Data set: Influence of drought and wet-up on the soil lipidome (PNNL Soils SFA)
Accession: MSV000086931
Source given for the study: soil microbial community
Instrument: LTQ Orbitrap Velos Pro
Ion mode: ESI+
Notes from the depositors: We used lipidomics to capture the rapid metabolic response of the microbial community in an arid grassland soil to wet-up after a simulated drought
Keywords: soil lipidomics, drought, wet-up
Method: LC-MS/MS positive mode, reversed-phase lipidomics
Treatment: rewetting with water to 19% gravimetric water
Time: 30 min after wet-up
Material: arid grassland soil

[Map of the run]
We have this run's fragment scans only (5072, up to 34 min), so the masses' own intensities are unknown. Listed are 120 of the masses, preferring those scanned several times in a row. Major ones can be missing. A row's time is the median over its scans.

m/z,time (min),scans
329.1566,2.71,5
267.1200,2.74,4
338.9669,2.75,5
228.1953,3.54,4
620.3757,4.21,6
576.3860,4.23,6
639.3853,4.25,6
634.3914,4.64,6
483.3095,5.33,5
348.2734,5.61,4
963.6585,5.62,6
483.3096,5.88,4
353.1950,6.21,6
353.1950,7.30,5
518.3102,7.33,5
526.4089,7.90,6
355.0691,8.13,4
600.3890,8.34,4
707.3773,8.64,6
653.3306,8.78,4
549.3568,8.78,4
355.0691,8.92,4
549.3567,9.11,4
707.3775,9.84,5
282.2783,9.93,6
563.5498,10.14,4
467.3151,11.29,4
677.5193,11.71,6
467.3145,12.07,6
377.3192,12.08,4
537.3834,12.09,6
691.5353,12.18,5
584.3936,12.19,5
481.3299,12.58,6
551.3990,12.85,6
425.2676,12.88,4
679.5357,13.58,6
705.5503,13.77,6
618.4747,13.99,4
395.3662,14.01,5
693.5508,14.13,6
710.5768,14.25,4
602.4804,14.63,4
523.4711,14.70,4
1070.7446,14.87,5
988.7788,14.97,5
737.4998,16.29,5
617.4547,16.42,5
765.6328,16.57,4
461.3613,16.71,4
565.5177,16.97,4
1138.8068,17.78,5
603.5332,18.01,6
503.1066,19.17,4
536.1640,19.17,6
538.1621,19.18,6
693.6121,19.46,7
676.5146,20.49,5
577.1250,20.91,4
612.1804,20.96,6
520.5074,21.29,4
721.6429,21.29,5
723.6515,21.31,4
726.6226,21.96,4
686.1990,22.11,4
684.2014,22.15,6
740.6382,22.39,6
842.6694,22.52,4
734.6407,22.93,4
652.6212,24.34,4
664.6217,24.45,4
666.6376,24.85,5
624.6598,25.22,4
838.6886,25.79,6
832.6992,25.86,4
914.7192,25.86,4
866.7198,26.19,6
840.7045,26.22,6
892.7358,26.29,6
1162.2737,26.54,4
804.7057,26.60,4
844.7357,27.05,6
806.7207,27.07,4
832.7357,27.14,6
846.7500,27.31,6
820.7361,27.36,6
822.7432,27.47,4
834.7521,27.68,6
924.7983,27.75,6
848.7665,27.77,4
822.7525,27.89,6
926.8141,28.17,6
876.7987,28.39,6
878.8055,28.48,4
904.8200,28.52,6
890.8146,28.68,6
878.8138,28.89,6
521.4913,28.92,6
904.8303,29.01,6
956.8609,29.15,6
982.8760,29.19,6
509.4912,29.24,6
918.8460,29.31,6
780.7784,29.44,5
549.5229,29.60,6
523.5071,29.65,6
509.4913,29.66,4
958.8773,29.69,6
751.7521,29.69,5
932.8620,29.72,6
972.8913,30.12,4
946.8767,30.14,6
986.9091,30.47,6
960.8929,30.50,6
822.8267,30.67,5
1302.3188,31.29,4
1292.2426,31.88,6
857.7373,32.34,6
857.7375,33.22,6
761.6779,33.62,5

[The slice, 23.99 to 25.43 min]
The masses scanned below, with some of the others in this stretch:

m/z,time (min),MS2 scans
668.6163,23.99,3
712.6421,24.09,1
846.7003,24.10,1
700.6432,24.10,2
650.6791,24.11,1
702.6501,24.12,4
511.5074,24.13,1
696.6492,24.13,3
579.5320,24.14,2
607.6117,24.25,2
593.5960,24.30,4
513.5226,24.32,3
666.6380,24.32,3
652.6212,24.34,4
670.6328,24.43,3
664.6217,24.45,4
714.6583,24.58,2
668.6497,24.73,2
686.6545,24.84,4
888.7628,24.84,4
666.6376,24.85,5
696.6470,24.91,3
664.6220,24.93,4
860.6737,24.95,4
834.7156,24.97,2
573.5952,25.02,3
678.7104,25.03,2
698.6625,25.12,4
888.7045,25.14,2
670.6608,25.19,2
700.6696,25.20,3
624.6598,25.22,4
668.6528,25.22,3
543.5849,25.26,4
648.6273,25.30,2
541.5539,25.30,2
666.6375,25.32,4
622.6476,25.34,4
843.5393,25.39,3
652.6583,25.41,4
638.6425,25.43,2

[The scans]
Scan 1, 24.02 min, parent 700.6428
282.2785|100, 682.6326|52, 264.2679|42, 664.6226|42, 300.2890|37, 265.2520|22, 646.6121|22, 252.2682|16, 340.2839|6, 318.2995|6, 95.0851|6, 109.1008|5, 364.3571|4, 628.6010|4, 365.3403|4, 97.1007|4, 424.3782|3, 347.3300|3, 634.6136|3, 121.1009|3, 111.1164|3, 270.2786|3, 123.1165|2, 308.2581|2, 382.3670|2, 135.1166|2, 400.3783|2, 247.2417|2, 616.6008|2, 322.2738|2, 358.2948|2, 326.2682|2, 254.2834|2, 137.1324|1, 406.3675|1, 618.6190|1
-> Likely formula C42H85NO6 ([M+H]+, ion C42H86NO6+). Confidence 0.99.
Annotated peaks:
682.6326 C42H84NO5+
664.6226 C42H82NO4+
646.6121 C42H80NO3+
628.6010 C42H78NO2+
364.3571 C24H46NO+
340.2839 C20H38NO3+
318.2995 C18H40NO3+
300.2890 C18H38NO2+
282.2785 C18H36NO+
265.2520 C18H33O+
264.2679 C18H34N+
252.2682 C17H34N+
109.1008 C8H13+
95.0851 C7H11+

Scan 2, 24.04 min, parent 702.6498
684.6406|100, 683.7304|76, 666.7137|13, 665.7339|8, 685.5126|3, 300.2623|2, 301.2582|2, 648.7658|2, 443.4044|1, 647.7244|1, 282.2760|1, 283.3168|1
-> Ion formula probably C42H86NO6+. What was isolated is the M+2 isotope of that ion.

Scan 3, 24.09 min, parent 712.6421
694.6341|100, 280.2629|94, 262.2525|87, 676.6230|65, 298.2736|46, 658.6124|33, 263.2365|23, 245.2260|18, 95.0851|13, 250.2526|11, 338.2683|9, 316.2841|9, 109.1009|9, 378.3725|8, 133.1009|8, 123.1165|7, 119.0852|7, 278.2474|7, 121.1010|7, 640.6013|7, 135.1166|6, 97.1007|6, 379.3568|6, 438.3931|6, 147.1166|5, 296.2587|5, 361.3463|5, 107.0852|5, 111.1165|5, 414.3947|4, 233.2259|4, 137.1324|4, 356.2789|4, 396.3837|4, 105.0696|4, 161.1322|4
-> Tentatively the lipid Cer 43:1;O5 (C43H85NO6, [M+H]+). Confidence 0.79.
Annotated peaks:
694.6341 C43H84NO5+
676.6230 C43H82NO4+
658.6124 C43H80NO3+
640.6013 C43H78NO2+
438.3931 C27H52NO3+
414.3947 C25H52NO3+
379.3568 C25H47O2+
378.3725 C25H48NO+
361.3463 C25H45O+
356.2789 C20H38NO4+
338.2683 C20H36NO3+
316.2841 C18H38NO3+
298.2736 C18H36NO2+
296.2587 C18H34NO2+
280.2629 C18H34NO+
278.2474 C18H32NO+
263.2365 C18H31O+
262.2525 C18H32N+
250.2526 C17H32N+
245.2260 C18H29+
233.2259 C17H29+
147.1166 C11H15+
137.1324 C10H17+
135.1166 C10H15+
133.1009 C10H13+
123.1165 C9H15+
121.1010 C9H13+
119.0852 C9H11+
111.1165 C8H15+
109.1009 C8H13+
107.0852 C8H11+
97.1007 C7H13+
95.0851 C7H11+

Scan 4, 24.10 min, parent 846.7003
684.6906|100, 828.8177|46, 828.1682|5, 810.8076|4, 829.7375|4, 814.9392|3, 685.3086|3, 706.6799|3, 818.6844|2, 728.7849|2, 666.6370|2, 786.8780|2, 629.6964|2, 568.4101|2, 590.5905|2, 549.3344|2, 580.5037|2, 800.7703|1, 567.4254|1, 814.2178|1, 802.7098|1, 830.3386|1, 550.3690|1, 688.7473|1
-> Ion formula probably C48H96NO10+. This scan alone may not settle the call.

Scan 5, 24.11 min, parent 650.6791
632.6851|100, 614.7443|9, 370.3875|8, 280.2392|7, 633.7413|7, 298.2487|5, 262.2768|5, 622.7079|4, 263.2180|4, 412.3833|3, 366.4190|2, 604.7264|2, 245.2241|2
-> Ion formula probably C43H88NO2+. This scan alone may not settle the call.

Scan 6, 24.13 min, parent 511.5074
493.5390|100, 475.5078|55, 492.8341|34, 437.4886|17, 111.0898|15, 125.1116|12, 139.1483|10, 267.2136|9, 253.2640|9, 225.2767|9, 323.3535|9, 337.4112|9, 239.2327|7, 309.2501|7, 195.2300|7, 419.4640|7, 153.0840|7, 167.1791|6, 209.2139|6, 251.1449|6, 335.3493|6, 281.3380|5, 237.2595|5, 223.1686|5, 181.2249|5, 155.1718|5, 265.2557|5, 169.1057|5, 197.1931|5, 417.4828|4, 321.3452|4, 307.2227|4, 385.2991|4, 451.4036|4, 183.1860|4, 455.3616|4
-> Ion formula probably C33H67O3+. This scan alone may not settle the call.

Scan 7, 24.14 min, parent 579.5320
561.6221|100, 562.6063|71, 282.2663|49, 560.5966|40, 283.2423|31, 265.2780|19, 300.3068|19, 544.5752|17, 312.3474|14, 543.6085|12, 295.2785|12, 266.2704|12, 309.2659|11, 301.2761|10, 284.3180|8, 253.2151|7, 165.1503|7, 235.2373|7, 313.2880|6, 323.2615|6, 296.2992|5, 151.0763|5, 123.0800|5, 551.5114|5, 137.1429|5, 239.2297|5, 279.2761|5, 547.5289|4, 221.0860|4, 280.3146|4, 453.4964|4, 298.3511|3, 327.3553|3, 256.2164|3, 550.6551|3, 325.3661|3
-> Ion formula C37H71O4+; adduct and structure open. This scan alone may not settle the call.

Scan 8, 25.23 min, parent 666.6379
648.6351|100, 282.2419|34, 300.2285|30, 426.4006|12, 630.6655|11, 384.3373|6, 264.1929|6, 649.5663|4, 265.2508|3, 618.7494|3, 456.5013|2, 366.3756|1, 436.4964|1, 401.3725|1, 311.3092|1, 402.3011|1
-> Ion formula probably C42H84NO4+.

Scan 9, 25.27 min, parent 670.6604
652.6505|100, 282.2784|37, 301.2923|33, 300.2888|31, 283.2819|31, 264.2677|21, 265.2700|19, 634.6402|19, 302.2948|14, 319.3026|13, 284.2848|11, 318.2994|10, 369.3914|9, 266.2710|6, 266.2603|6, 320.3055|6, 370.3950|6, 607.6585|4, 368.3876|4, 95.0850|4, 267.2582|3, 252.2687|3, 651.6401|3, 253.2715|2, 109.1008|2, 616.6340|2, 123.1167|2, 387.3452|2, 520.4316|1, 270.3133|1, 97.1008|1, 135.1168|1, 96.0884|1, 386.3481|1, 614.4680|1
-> Ion formula probably C42H86NO4+. What was isolated is the M+2 isotope of that ion.

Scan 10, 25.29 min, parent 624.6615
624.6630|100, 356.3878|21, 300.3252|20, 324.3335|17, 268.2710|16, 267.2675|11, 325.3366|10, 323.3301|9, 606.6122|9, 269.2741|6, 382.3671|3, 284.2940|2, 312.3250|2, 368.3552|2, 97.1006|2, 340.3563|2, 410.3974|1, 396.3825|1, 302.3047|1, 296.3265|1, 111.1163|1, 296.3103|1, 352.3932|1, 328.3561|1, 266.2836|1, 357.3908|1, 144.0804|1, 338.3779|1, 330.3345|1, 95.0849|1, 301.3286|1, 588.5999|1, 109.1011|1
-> Ion formula probably C41H86NO2+. This scan alone may not settle the call. Confidence 0.76.
Annotated peaks:
624.6630 C41H86NO2+ precursor
356.3878 C23H50NO+
352.3932 C24H50N+
340.3563 C22H46NO+
328.3561 C21H46NO+
323.3301 C22H43O+
312.3250 C20H42NO+
302.3047 C18H40NO2+
300.3252 C19H42NO+
284.2940 C18H38NO+
267.2675 C18H35O+
266.2836 C18H36N+
111.1163 C8H15+
97.1006 C7H13+

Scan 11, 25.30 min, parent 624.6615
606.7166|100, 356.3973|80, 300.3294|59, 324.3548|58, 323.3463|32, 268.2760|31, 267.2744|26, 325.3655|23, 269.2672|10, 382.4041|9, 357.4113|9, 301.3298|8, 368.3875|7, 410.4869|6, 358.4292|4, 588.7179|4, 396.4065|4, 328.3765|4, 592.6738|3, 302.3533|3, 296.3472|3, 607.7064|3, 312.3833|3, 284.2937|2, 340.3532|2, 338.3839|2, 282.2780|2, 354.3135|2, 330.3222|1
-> Ion formula probably C41H86NO2+. This scan alone may not settle the call. Some main peaks are unassigned, so the spectrum may be mixed.

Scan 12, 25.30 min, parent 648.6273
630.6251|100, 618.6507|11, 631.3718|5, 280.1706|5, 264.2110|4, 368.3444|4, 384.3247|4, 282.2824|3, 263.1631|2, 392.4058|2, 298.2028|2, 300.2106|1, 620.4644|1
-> Ion formula probably C42H82NO3+.

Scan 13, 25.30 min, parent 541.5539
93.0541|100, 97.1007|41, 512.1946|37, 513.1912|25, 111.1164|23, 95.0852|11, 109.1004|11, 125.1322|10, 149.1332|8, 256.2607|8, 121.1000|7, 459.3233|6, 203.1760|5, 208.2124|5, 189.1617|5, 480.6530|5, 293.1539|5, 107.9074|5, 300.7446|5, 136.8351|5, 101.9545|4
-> By mass alone: 125.1322 C9H17+, 111.1164 C8H15+, 109.1004 C8H13+, 97.1007 C7H13+, 95.0852 C7H11+, 93.0541 C3H9O3+.

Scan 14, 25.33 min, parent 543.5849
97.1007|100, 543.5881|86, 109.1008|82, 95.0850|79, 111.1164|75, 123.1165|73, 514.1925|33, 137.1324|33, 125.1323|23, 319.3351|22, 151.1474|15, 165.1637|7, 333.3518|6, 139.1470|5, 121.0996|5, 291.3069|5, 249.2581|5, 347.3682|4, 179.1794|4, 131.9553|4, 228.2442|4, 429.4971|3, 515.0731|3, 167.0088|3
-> Ion formula probably C39H75+. Confidence 0.82.
Annotated peaks:
543.5881 C39H75+ precursor
333.3518 C24H45+
319.3351 C23H43+
249.2581 C18H33+
179.1794 C13H23+
165.1637 C12H21+
151.1474 C11H19+
139.1470 C10H19+
137.1324 C10H17+
125.1323 C9H17+
123.1165 C9H15+
111.1164 C8H15+
109.1008 C8H13+
97.1007 C7H13+
95.0850 C7H11+

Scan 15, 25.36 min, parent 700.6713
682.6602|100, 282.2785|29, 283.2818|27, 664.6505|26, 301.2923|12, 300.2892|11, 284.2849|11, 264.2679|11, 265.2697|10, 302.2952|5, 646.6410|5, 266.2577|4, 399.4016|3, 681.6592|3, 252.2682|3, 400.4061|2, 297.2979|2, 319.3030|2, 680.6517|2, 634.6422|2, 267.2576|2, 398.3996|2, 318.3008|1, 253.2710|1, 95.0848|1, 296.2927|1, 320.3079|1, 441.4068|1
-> Ion formula probably C43H88NO5+. What was isolated is the M+2 isotope of that ion.

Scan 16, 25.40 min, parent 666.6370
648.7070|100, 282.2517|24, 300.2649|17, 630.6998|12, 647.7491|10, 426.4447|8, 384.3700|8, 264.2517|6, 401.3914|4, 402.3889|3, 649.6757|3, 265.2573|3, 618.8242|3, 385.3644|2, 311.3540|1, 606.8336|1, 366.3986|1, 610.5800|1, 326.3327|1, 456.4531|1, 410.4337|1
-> Ion formula probably C42H84NO4+. This scan alone may not settle the call. Some main peaks are unassigned, so the spectrum may be mixed.

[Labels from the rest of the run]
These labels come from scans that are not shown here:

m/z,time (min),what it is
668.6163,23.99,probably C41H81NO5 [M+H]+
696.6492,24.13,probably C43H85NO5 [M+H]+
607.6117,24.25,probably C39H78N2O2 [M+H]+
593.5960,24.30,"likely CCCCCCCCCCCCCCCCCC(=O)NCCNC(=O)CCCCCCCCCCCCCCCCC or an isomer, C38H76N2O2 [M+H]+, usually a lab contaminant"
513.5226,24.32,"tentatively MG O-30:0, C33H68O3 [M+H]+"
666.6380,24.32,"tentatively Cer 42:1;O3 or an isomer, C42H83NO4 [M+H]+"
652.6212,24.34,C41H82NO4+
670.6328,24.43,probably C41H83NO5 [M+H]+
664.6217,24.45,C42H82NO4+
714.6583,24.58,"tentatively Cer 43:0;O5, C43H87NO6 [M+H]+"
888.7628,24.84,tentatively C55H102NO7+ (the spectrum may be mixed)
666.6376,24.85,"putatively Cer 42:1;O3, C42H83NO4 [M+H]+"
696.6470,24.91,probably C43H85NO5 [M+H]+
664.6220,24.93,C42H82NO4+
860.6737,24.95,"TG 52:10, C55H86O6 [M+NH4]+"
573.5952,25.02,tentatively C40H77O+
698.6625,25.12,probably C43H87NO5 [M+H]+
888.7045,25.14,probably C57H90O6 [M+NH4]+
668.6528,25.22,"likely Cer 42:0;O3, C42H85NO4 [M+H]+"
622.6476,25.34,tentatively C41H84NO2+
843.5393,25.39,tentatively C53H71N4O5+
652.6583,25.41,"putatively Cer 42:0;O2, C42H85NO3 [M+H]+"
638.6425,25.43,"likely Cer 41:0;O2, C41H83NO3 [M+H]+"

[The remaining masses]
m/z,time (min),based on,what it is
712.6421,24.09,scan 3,"tentatively Cer 43:1;O5, C43H85NO6 [M+H]+"
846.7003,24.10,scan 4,tentatively C48H96NO10+
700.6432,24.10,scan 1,probably C42H85NO6 [M+H]+
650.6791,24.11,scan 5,tentatively C43H88NO2+
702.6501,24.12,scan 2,perhaps an isotope peak of C42H86NO6+
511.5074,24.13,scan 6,tentatively C33H67O3+
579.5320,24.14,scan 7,probably C37H71O4+
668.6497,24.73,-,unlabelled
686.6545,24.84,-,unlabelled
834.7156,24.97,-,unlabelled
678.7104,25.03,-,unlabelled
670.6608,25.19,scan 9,perhaps an isotope peak of C42H86NO4+
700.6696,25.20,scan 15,perhaps an isotope peak of C43H88NO5+
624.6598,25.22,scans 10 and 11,tentatively C41H86NO2+
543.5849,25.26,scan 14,tentatively C39H75+
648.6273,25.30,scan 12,tentatively C42H82NO3+
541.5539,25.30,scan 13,unlabelled
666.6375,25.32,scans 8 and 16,tentatively C42H84NO4+